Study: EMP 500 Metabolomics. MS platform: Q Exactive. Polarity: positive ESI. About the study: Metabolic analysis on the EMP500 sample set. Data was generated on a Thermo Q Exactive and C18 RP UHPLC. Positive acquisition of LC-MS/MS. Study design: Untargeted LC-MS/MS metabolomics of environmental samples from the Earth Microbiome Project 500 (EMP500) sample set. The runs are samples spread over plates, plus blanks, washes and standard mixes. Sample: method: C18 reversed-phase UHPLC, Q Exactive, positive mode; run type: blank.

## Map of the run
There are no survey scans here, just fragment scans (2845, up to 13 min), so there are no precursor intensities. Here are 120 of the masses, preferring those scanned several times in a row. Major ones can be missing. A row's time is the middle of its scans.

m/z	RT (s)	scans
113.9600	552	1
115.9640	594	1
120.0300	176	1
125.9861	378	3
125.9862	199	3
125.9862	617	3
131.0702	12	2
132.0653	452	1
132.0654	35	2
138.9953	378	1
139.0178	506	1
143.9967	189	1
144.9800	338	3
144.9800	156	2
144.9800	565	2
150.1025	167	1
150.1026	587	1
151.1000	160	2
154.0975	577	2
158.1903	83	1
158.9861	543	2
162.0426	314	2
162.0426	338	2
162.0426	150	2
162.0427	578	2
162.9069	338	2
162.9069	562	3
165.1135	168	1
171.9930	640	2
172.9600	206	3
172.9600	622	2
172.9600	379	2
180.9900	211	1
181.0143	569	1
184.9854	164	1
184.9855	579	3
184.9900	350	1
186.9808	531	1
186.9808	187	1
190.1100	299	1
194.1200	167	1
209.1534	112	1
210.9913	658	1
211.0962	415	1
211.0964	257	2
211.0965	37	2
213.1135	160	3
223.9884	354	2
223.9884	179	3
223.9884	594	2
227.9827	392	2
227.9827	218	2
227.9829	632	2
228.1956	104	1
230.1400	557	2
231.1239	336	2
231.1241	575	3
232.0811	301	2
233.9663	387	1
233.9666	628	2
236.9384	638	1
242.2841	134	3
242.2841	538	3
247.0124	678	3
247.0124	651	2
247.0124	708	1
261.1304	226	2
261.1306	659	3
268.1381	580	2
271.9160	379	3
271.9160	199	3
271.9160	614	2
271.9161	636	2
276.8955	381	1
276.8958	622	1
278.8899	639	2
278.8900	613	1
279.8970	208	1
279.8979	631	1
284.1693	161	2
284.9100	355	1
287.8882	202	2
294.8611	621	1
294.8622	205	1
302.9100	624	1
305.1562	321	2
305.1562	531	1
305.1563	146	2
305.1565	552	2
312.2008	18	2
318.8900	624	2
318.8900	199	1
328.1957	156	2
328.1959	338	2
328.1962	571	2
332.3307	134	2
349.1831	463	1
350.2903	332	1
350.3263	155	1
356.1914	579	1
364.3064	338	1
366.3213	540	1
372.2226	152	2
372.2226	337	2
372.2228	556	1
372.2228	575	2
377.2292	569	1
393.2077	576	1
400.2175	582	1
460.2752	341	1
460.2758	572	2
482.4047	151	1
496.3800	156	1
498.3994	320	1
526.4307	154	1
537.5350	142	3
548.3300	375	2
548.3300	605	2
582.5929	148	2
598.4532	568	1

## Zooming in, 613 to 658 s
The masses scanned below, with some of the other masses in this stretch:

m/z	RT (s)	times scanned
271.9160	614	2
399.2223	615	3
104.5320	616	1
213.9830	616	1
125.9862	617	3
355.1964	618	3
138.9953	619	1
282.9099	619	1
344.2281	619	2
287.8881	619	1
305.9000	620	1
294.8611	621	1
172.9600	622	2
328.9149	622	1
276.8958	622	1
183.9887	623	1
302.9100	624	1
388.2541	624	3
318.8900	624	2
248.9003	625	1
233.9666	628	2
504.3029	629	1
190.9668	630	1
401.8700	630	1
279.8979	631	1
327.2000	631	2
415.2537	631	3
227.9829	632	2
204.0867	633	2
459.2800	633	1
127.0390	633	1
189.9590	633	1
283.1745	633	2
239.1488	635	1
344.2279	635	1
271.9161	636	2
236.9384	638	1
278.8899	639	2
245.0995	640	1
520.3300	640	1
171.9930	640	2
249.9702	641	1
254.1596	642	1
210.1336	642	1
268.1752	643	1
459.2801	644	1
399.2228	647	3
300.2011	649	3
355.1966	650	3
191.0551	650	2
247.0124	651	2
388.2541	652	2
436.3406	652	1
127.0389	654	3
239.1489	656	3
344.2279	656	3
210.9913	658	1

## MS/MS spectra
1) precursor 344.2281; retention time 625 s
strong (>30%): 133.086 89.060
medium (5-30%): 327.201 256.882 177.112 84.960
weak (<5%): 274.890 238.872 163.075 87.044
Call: C14H30O8, seen as [M+NH4]+; assigned to heptaethylene glycol, OCCOCCOCCOCCOCCOCCOCCO. Confidence 0.95.
Structure candidates for C14H30O8 [M+NH4]+, most likely first:
0.95 heptaethylene glycol, OCCOCCOCCOCCOCCOCCOCCO
0.05 other
Peak formulas, by exact mass:
m/z 327.201 C14H31O8+ (NH3 lost)
m/z 177.112 C8H17O4+ (*CCOCCOCCOCCO)
m/z 89.060 C4H9O2+ (*CCOCCO)

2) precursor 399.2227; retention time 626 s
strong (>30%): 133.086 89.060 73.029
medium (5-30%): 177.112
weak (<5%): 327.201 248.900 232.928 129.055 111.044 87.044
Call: Likely formula C17H34O10 ([M+H]+, ion C17H35O10+). Confidence 0.93.
Structure candidates for C17H34O10 [M+H]+, most likely first:
0.17 O=COCCOCCOCCOCCOCCOCCOCCOCCO (in silico)
0.15 O=C(O)CCOCCOCCOCCOCCOCCOCCOCCO
0.68 other
Peak formulas, by exact mass:
m/z 177.112 C8H17O4+
m/z 89.060 C4H9O2+
m/z 87.044 C4H7O2+
m/z 73.029 C3H5O2+

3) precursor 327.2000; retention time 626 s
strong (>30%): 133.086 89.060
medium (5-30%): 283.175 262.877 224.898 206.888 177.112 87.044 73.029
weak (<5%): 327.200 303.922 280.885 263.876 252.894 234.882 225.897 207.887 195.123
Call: C14H30O8, seen as [M+H]+; assigned to heptaethylene glycol, OCCOCCOCCOCCOCCOCCOCCO. Confidence 0.97.
Structure candidates for C14H30O8 [M+H]+, most likely first:
0.97 heptaethylene glycol, OCCOCCOCCOCCOCCOCCOCCO
0.03 other
Peak formulas, by exact mass:
m/z 327.200 C14H31O8+ precursor
m/z 283.175 C12H27O7+ (C2H4O lost)
m/z 177.112 C8H17O4+ (*CCOCCOCCOCCO)
m/z 89.060 C4H9O2+ (*CCOCCO)
m/z 87.044 C4H7O2+
m/z 73.029 C3H5O2+

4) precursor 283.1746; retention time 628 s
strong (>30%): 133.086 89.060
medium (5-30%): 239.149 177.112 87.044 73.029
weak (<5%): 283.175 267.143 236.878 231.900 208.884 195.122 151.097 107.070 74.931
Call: Level 2: Hexaethylene glycol | C12H26O7 | [M+H]+ | OCCOCCOCCOCCOCCOCCO.
Peak formulas, by exact mass:
m/z 283.175 C12H27O7+ precursor
m/z 239.149 C10H23O6+ (C2H4O lost)
m/z 195.122 C8H19O5+ (*OCCOCCOCCOCCO)
m/z 177.112 C8H17O4+ (*CCOCCOCCOCCO)
m/z 151.097 C6H15O4+ (*OCCOCCOCCO)
m/z 89.060 C4H9O2+ (*CCOCCO)
m/z 87.044 C4H7O2+

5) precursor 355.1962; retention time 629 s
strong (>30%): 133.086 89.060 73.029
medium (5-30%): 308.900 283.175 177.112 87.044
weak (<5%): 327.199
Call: Likely formula C15H30O9 ([M+H]+, ion C15H31O9+). Confidence 0.98. Class: Carboxylic acids and derivatives.
Structure candidates for C15H30O9 [M+H]+, most likely first:
0.22 O=COCCOCCOCCOCCOCCOCCOCCO (in silico)
0.78 other
Peak formulas, by exact mass:
m/z 283.175 C12H27O7+ (C3H4O2 lost)
m/z 177.112 C8H17O4+
m/z 89.060 C4H9O2+
m/z 87.044 C4H7O2+
m/z 73.029 C3H5O2+

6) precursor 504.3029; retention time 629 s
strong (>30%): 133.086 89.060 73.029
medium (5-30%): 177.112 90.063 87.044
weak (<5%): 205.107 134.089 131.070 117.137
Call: Likely formula C21H42O12 ([M+NH4]+, ion C21H46NO12+). Confidence 0.93.
Peak formulas, by exact mass:
m/z 177.112 C8H17O4+
m/z 89.060 C4H9O2+
m/z 87.044 C4H7O2+
m/z 73.029 C3H5O2+

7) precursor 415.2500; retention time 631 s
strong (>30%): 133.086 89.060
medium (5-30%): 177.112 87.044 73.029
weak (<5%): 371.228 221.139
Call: Formula C18H38O10, ion [M+H]+. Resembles Nonaethylene glycol (OCCOCCOCCOCCOCCOCCOCCOCCOCCO) but not peak for peak; possibly an isomer.
Peak formulas, by exact mass:
m/z 371.228 C16H35O9+ (C2H4O lost)
m/z 221.139 C10H21O5+
m/z 177.112 C8H17O4+
m/z 89.060 C4H9O2+
m/z 87.044 C4H7O2+

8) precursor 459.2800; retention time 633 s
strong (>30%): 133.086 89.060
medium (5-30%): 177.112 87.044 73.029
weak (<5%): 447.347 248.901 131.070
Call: C20H42O11, seen as [M+H]+; assigned to decaethylene glycol, OCCOCCOCCOCCOCCOCCOCCOCCOCCOCCO. Confidence 0.92.
Structure candidates for C20H42O11 [M+H]+, most likely first:
0.92 decaethylene glycol, OCCOCCOCCOCCOCCOCCOCCOCCOCCOCCO
0.08 other
Peak formulas, by exact mass:
m/z 177.112 C8H17O4+ (*CCOCCOCCOCCO)
m/z 89.060 C4H9O2+ (*CCOCCO)
m/z 87.044 C4H7O2+
m/z 73.029 C3H5O2+

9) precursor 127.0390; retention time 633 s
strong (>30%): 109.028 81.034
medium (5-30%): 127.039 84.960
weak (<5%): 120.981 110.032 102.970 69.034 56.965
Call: Ion formula C6H7O3+; adduct and structure open. Confidence 1.00.
Peak formulas, by exact mass:
m/z 127.039 C6H7O3+ precursor
m/z 109.028 C6H5O2+ (H2O lost)
m/z 81.034 C5H5O+ (CH2O2 lost)

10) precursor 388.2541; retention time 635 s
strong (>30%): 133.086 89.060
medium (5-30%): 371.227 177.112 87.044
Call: C16H34O9, seen as [M+NH4]+; assigned to Octaethylene glycol, OCCOCCOCCOCCOCCOCCOCCOCCO. Confidence 0.91.
Structure candidates for C16H34O9 [M+NH4]+, most likely first:
0.91 Octaethylene glycol, OCCOCCOCCOCCOCCOCCOCCOCCO
0.09 other
Peak formulas, by exact mass:
m/z 371.227 C16H35O9+ (NH3 lost)
m/z 177.112 C8H17O4+ (*CCOCCOCCOCCO)
m/z 89.060 C4H9O2+ (*CCOCCO)
m/z 87.044 C4H7O2+

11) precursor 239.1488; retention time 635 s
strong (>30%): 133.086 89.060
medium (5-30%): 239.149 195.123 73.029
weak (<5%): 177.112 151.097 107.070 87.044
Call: Ion formula C10H23O6+; adduct and structure open. May be an in-source fragment. Confidence 1.00.
Peak formulas, by exact mass:
m/z 239.149 C10H23O6+ precursor
m/z 195.123 C8H19O5+ (C2H4O lost)
m/z 89.060 C4H9O2+
m/z 73.029 C3H5O2+

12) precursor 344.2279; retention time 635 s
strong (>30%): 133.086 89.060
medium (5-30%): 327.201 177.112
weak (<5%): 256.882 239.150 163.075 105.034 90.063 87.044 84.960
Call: C14H30O8, seen as [M+NH4]+; assigned to heptaethylene glycol, OCCOCCOCCOCCOCCOCCOCCO. Confidence 0.96. Class: Organooxygen compounds.
Structure candidates for C14H30O8 [M+NH4]+, most likely first:
0.96 heptaethylene glycol, OCCOCCOCCOCCOCCOCCOCCO
0.04 other
Peak formulas, by exact mass:
m/z 327.201 C14H31O8+ (NH3 lost)
m/z 177.112 C8H17O4+ (*CCOCCOCCOCCO)
m/z 89.060 C4H9O2+ (*CCOCCO)
m/z 87.044 C4H7O2+

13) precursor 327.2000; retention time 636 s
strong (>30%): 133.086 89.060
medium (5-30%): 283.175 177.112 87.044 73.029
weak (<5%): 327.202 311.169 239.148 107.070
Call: C14H30O8, seen as [M+H]+; assigned to heptaethylene glycol, OCCOCCOCCOCCOCCOCCOCCO. Confidence 0.99. Class: Organooxygen compounds.
Structure candidates for C14H30O8 [M+H]+, most likely first:
0.99 heptaethylene glycol, OCCOCCOCCOCCOCCOCCOCCO
0.01 other
Peak formulas, by exact mass:
m/z 327.202 C14H31O8+ precursor
m/z 283.175 C12H27O7+ (C2H4O lost)
m/z 177.112 C8H17O4+ (*CCOCCOCCOCCO)
m/z 89.060 C4H9O2+ (*CCOCCO)
m/z 87.044 C4H7O2+
m/z 73.029 C3H5O2+

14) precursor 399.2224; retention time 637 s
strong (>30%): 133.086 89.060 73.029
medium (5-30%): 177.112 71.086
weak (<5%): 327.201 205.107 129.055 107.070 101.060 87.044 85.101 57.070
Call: Likely formula C17H34O10 ([M+H]+, ion C17H35O10+). Confidence 0.93.
Structure candidates for C17H34O10 [M+H]+, most likely first:
0.17 O=COCCOCCOCCOCCOCCOCCOCCOCCO (in silico)
0.15 O=C(O)CCOCCOCCOCCOCCOCCOCCOCCO
0.68 other
Peak formulas, by exact mass:
m/z 177.112 C8H17O4+
m/z 89.060 C4H9O2+
m/z 87.044 C4H7O2+
m/z 73.029 C3H5O2+
m/z 71.086 C5H11+

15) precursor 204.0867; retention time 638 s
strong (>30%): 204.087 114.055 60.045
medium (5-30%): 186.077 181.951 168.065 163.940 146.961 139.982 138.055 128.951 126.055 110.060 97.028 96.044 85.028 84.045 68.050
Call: Ion formula C8H14NO5+; adduct and structure open. Confidence 0.99.
Structure candidates, most likely first:
0.07 CC(=O)NC1C(O)C(O)OC(CO)C1O as [M+H-H2O]+
0.06 CC(=O)NC1C(O)C2COC(O2)C1O as [M+H]+
0.87 other
Peak formulas, by exact mass:
m/z 204.087 C8H14NO5+ precursor
m/z 186.077 C8H12NO4+ (H2O lost)
m/z 168.065 C8H10NO3+ (2 H2O lost)
m/z 138.055 C7H8NO2+
m/z 126.055 C6H8NO2+ (C2H6O3 lost)
m/z 114.055 C5H8NO2+ (C3H6O3 lost)
m/z 110.060 C6H8NO+ (C2H6O4 lost)
m/z 97.028 C5H5O2+
m/z 96.044 C5H6NO+
m/z 85.028 C4H5O2+
m/z 84.045 C4H6NO+
m/z 68.050 C4H6N+
m/z 60.045 C2H6NO+

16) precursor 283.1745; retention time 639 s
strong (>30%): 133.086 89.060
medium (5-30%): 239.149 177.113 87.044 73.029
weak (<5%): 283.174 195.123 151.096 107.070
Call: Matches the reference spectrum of Hexaethylene glycol. Formula C12H26O7, ion [M+H]+, structure OCCOCCOCCOCCOCCOCCO.
Peak formulas, by exact mass:
m/z 283.174 C12H27O7+ precursor
m/z 239.149 C10H23O6+ (C2H4O lost)
m/z 195.123 C8H19O5+ (*OCCOCCOCCOCCO)
m/z 177.113 C8H17O4+ (*CCOCCOCCOCCO)
m/z 151.096 C6H15O4+ (*OCCOCCOCCO)
m/z 89.060 C4H9O2+ (*CCOCCO)
m/z 87.044 C4H7O2+

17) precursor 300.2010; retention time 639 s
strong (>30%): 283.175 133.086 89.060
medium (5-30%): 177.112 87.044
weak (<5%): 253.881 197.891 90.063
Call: C12H26O7, seen as [M+NH4]+; assigned to Hexaethylene glycol, OCCOCCOCCOCCOCCOCCO. Confidence 0.94. Class: Organooxygen compounds.
Structure candidates for C12H26O7 [M+NH4]+, most likely first:
0.94 Hexaethylene glycol, OCCOCCOCCOCCOCCOCCO
0.06 other
Peak formulas, by exact mass:
m/z 283.175 C12H27O7+ (NH3 lost)
m/z 89.060 C4H9O2+ (*CCOCCO)
m/z 87.044 C4H7O2+

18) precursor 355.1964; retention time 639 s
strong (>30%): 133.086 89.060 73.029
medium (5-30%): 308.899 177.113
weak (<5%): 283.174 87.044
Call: Likely formula C15H30O9 ([M+H]+, ion C15H31O9+). Confidence 0.98.
Structure candidates for C15H30O9 [M+H]+, most likely first:
0.22 O=COCCOCCOCCOCCOCCOCCOCCO (in silico)
0.78 other
Peak formulas, by exact mass:
m/z 283.174 C12H27O7+ (C3H4O2 lost)
m/z 177.113 C8H17O4+
m/z 89.060 C4H9O2+
m/z 87.044 C4H7O2+
m/z 73.029 C3H5O2+

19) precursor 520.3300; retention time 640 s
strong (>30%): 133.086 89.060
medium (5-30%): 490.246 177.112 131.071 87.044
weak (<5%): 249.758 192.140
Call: undecaethylene glycol, C22H46O12, [M+NH4]+, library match (level 2). SMILES OCCOCCOCCOCCOCCOCCOCCOCCOCCOCCOCCO.
Peak formulas, by exact mass:
m/z 177.112 C8H17O4+ (*CCOCCOCCOCCO)
m/z 131.071 C6H11O3+
m/z 89.060 C4H9O2+ (*CCOCCO)
m/z 87.044 C4H7O2+

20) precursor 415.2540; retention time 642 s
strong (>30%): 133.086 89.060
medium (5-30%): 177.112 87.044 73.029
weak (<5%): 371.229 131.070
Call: C18H38O10, [M+H]+: Nonaethylene glycol or an isomer (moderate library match). OCCOCCOCCOCCOCCOCCOCCOCCOCCO.
Peak formulas, by exact mass:
m/z 371.229 C16H35O9+ (C2H4O lost)
m/z 177.112 C8H17O4+
m/z 131.070 C6H11O3+
m/z 89.060 C4H9O2+
m/z 87.044 C4H7O2+

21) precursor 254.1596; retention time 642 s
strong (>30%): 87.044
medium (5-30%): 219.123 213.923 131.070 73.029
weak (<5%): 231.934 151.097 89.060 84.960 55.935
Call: Likely formula C10H20O6 ([M+NH4]+, ion C10H24NO6+). Confidence 0.99.
Structure candidates for C10H20O6 [M+NH4]+, most likely first:
0.15 O=CCOCCOCCOCCOCCO
0.03 2-[2-[2-(2-hydroxyethoxy)ethoxy]ethoxy]ethyl acetate, CC(=O)OCCOCCOCCOCCO (in silico)
0.82 other
Peak formulas, by exact mass:
m/z 219.123 C10H19O5+ (H2O + NH3 lost)
m/z 131.070 C6H11O3+
m/z 87.044 C4H7O2+
m/z 73.029 C3H5O2+

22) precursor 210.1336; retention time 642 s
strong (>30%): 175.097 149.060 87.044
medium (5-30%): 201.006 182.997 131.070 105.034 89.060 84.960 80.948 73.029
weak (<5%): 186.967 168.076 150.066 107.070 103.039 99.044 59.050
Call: Likely formula C8H16O5 ([M+NH4]+, ion C8H20NO5+). Confidence 0.96.
Structure candidates for C8H16O5 [M+NH4]+, most likely first:
0.09 2-[2-[2-(2-hydroxyethoxy)ethoxy]ethoxy]acetaldehyde, O=CCOCCOCCOCCO
0.09 2-(2-hydroxyethoxy)ethyl 4-hydroxybutanoate, O=C(CCCO)OCCOCCO
0.82 other
Peak formulas, by exact mass:
m/z 175.097 C8H15O4+ (H2O + NH3 lost)
m/z 131.070 C6H11O3+
m/z 105.034 C7H5O+
m/z 89.060 C4H9O2+
m/z 87.044 C4H7O2+
m/z 73.029 C3H5O2+

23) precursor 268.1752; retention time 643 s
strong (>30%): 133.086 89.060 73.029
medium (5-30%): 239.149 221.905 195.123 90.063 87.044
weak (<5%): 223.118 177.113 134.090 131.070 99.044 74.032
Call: Likely formula C11H22O6 ([M+NH4]+, ion C11H26NO6+). Confidence 0.98.
Structure candidates for C11H22O6 [M+NH4]+, most likely first:
0.10 CCOCCOCCOCCOCCOC=O (in silico)
0.09 3-[2-[2-[2-(2-hydroxyethoxy)ethoxy]ethoxy]ethoxy]propanal, O=CCCOCCOCCOCCOCCO
0.04 2-[2-[2-[2-(oxiran-2-ylmethoxy)ethoxy]ethoxy]ethoxy]ethanol, OCCOCCOCCOCCOCC1CO1
0.77 other
Peak formulas, by exact mass:
m/z 239.149 C10H23O6+ (CH3N lost)
m/z 195.123 C8H19O5+ (C3H7NO lost)
m/z 89.060 C4H9O2+
m/z 87.044 C4H7O2+
m/z 73.029 C3H5O2+

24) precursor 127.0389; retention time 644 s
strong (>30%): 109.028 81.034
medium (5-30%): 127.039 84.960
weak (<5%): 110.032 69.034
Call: Ion formula C6H7O3+; adduct and structure open. Confidence 1.00.
Peak formulas, by exact mass:
m/z 127.039 C6H7O3+ precursor
m/z 109.028 C6H5O2+ (H2O lost)
m/z 81.034 C5H5O+ (CH2O2 lost)

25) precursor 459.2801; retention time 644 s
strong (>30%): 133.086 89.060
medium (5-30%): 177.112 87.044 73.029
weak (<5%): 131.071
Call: C20H42O11, seen as [M+H]+; assigned to decaethylene glycol, OCCOCCOCCOCCOCCOCCOCCOCCOCCOCCO. Confidence 0.92.
Structure candidates for C20H42O11 [M+H]+, most likely first:
0.92 decaethylene glycol, OCCOCCOCCOCCOCCOCCOCCOCCOCCOCCO
0.08 other
Peak formulas, by exact mass:
m/z 177.112 C8H17O4+ (*CCOCCOCCOCCO)
m/z 89.060 C4H9O2+ (*CCOCCO)
m/z 87.044 C4H7O2+
m/z 73.029 C3H5O2+

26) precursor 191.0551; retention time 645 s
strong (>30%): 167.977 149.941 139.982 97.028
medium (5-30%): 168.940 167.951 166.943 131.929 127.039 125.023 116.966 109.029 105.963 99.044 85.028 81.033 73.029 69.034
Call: Ion formula C7H11O6+; adduct and structure open. Confidence 0.99.
Peak formulas, by exact mass:
m/z 127.039 C6H7O3+ (CH2O2 + H2O lost)
m/z 125.023 C6H5O3+
m/z 109.029 C6H5O2+
m/z 99.044 C5H7O2+ (C2H4O4 lost)
m/z 97.028 C5H5O2+ (C2H6O4 lost)
m/z 85.028 C4H5O2+
m/z 81.033 C5H5O+
m/z 73.029 C3H5O2+
m/z 69.034 C4H5O+

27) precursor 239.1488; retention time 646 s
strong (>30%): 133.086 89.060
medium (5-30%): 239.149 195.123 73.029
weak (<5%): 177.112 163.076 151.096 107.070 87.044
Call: Ion formula C10H23O6+; adduct and structure open. May be an in-source fragment. Confidence 1.00.
Peak formulas, by exact mass:
m/z 239.149 C10H23O6+ precursor
m/z 195.123 C8H19O5+ (C2H4O lost)
m/z 177.112 C8H17O4+ (C2H6O2 lost)
m/z 89.060 C4H9O2+
m/z 73.029 C3H5O2+

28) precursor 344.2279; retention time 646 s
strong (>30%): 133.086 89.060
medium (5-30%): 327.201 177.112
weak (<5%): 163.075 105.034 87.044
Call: C14H30O8, seen as [M+NH4]+; assigned to heptaethylene glycol, OCCOCCOCCOCCOCCOCCOCCO. Confidence 0.96.
Structure candidates for C14H30O8 [M+NH4]+, most likely first:
0.96 heptaethylene glycol, OCCOCCOCCOCCOCCOCCOCCO
0.04 other
Peak formulas, by exact mass:
m/z 327.201 C14H31O8+ (NH3 lost)
m/z 177.112 C8H17O4+ (*CCOCCOCCOCCO)
m/z 163.075 C10H11O2+
m/z 105.034 C7H5O+
m/z 89.060 C4H9O2+ (*CCOCCO)
m/z 87.044 C4H7O2+

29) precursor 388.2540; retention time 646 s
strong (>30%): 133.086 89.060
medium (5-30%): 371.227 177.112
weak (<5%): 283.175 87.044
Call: C16H34O9, seen as [M+NH4]+; assigned to Octaethylene glycol, OCCOCCOCCOCCOCCOCCOCCOCCO. Confidence 0.91.
Structure candidates for C16H34O9 [M+NH4]+, most likely first:
0.91 Octaethylene glycol, OCCOCCOCCOCCOCCOCCOCCOCCO
0.09 other
Peak formulas, by exact mass:
m/z 371.227 C16H35O9+ (NH3 lost)
m/z 177.112 C8H17O4+ (*CCOCCOCCOCCO)
m/z 89.060 C4H9O2+ (*CCOCCO)

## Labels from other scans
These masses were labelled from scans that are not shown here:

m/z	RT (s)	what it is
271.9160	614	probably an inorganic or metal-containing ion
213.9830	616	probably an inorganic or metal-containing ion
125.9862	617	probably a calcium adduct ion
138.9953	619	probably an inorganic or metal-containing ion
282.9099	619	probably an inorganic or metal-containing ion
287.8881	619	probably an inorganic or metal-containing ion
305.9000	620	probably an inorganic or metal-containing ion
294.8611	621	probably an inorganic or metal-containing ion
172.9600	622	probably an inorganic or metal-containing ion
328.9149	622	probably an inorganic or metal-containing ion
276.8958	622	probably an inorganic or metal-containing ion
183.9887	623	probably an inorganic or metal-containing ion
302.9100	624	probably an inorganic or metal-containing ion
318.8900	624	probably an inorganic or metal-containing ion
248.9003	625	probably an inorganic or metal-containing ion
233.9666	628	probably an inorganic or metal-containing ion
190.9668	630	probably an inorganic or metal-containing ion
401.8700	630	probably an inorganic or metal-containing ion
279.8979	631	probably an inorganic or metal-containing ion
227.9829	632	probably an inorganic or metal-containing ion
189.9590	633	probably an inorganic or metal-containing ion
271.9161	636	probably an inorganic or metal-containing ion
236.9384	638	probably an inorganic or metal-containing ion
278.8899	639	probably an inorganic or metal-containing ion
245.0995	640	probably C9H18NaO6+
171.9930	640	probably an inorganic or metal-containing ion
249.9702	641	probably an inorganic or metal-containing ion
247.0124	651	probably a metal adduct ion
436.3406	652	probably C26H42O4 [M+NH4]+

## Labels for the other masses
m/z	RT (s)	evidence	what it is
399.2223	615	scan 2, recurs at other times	probably C17H34O10 [M+H]+ (perhaps background, or a peak's tail)
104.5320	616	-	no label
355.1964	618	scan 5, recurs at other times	probably C15H30O9 [M+H]+ (perhaps background, or a peak's tail)
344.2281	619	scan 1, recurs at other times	heptaethylene glycol, C14H30O8 [M+NH4]+, usually a lab contaminant (perhaps background, or a peak's tail)
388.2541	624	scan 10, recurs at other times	Octaethylene glycol, C16H34O9 [M+NH4]+, usually a lab contaminant (perhaps background, or a peak's tail)
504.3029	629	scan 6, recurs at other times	probably C21H42O12 [M+NH4]+ (perhaps background, or a peak's tail)
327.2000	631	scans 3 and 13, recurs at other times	heptaethylene glycol, C14H30O8 [M+H]+, usually a lab contaminant (perhaps background, or a peak's tail)
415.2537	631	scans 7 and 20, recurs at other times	tentatively Nonaethylene glycol or an isomer, C18H38O10 [M+H]+, usually a lab contaminant (perhaps background, or a peak's tail)
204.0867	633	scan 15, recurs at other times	C8H14NO5+ (perhaps background, or a peak's tail)
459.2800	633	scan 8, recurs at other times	decaethylene glycol, C20H42O11 [M+H]+, usually a lab contaminant (perhaps background, or a peak's tail)
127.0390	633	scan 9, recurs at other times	C6H7O3+ (perhaps background, or a peak's tail)
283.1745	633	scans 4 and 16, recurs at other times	putatively Hexaethylene glycol, C12H26O7 [M+H]+, usually a lab contaminant (perhaps background, or a peak's tail)
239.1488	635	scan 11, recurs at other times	C10H23O6+ (perhaps background, or a peak's tail)
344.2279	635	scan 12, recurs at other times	heptaethylene glycol, C14H30O8 [M+NH4]+, usually a lab contaminant (perhaps background, or a peak's tail)
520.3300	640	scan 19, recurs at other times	putatively undecaethylene glycol, C22H46O12 [M+NH4]+, usually a lab contaminant (perhaps background, or a peak's tail)
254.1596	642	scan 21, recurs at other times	probably C10H20O6 [M+NH4]+ (perhaps background, or a peak's tail)
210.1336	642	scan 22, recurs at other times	probably C8H16O5 [M+NH4]+ (perhaps background, or a peak's tail)
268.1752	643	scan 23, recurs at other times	probably C11H22O6 [M+NH4]+ (perhaps background, or a peak's tail)
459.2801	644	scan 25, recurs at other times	decaethylene glycol, C20H42O11 [M+H]+, usually a lab contaminant (perhaps background, or a peak's tail)
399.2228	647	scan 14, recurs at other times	probably C17H34O10 [M+H]+ (perhaps background, or a peak's tail)
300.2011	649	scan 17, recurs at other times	Hexaethylene glycol, C12H26O7 [M+NH4]+, usually a lab contaminant (perhaps background, or a peak's tail)
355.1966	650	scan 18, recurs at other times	probably C15H30O9 [M+H]+ (perhaps background, or a peak's tail)
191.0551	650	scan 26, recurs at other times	C7H11O6+ (perhaps background, or a peak's tail)
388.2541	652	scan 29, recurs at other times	Octaethylene glycol, C16H34O9 [M+NH4]+, usually a lab contaminant (perhaps background, or a peak's tail)
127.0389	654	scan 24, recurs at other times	C6H7O3+ (perhaps background, or a peak's tail)
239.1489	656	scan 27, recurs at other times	C10H23O6+ (perhaps background, or a peak's tail)
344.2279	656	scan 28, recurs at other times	heptaethylene glycol, C14H30O8 [M+NH4]+, usually a lab contaminant (perhaps background, or a peak's tail)
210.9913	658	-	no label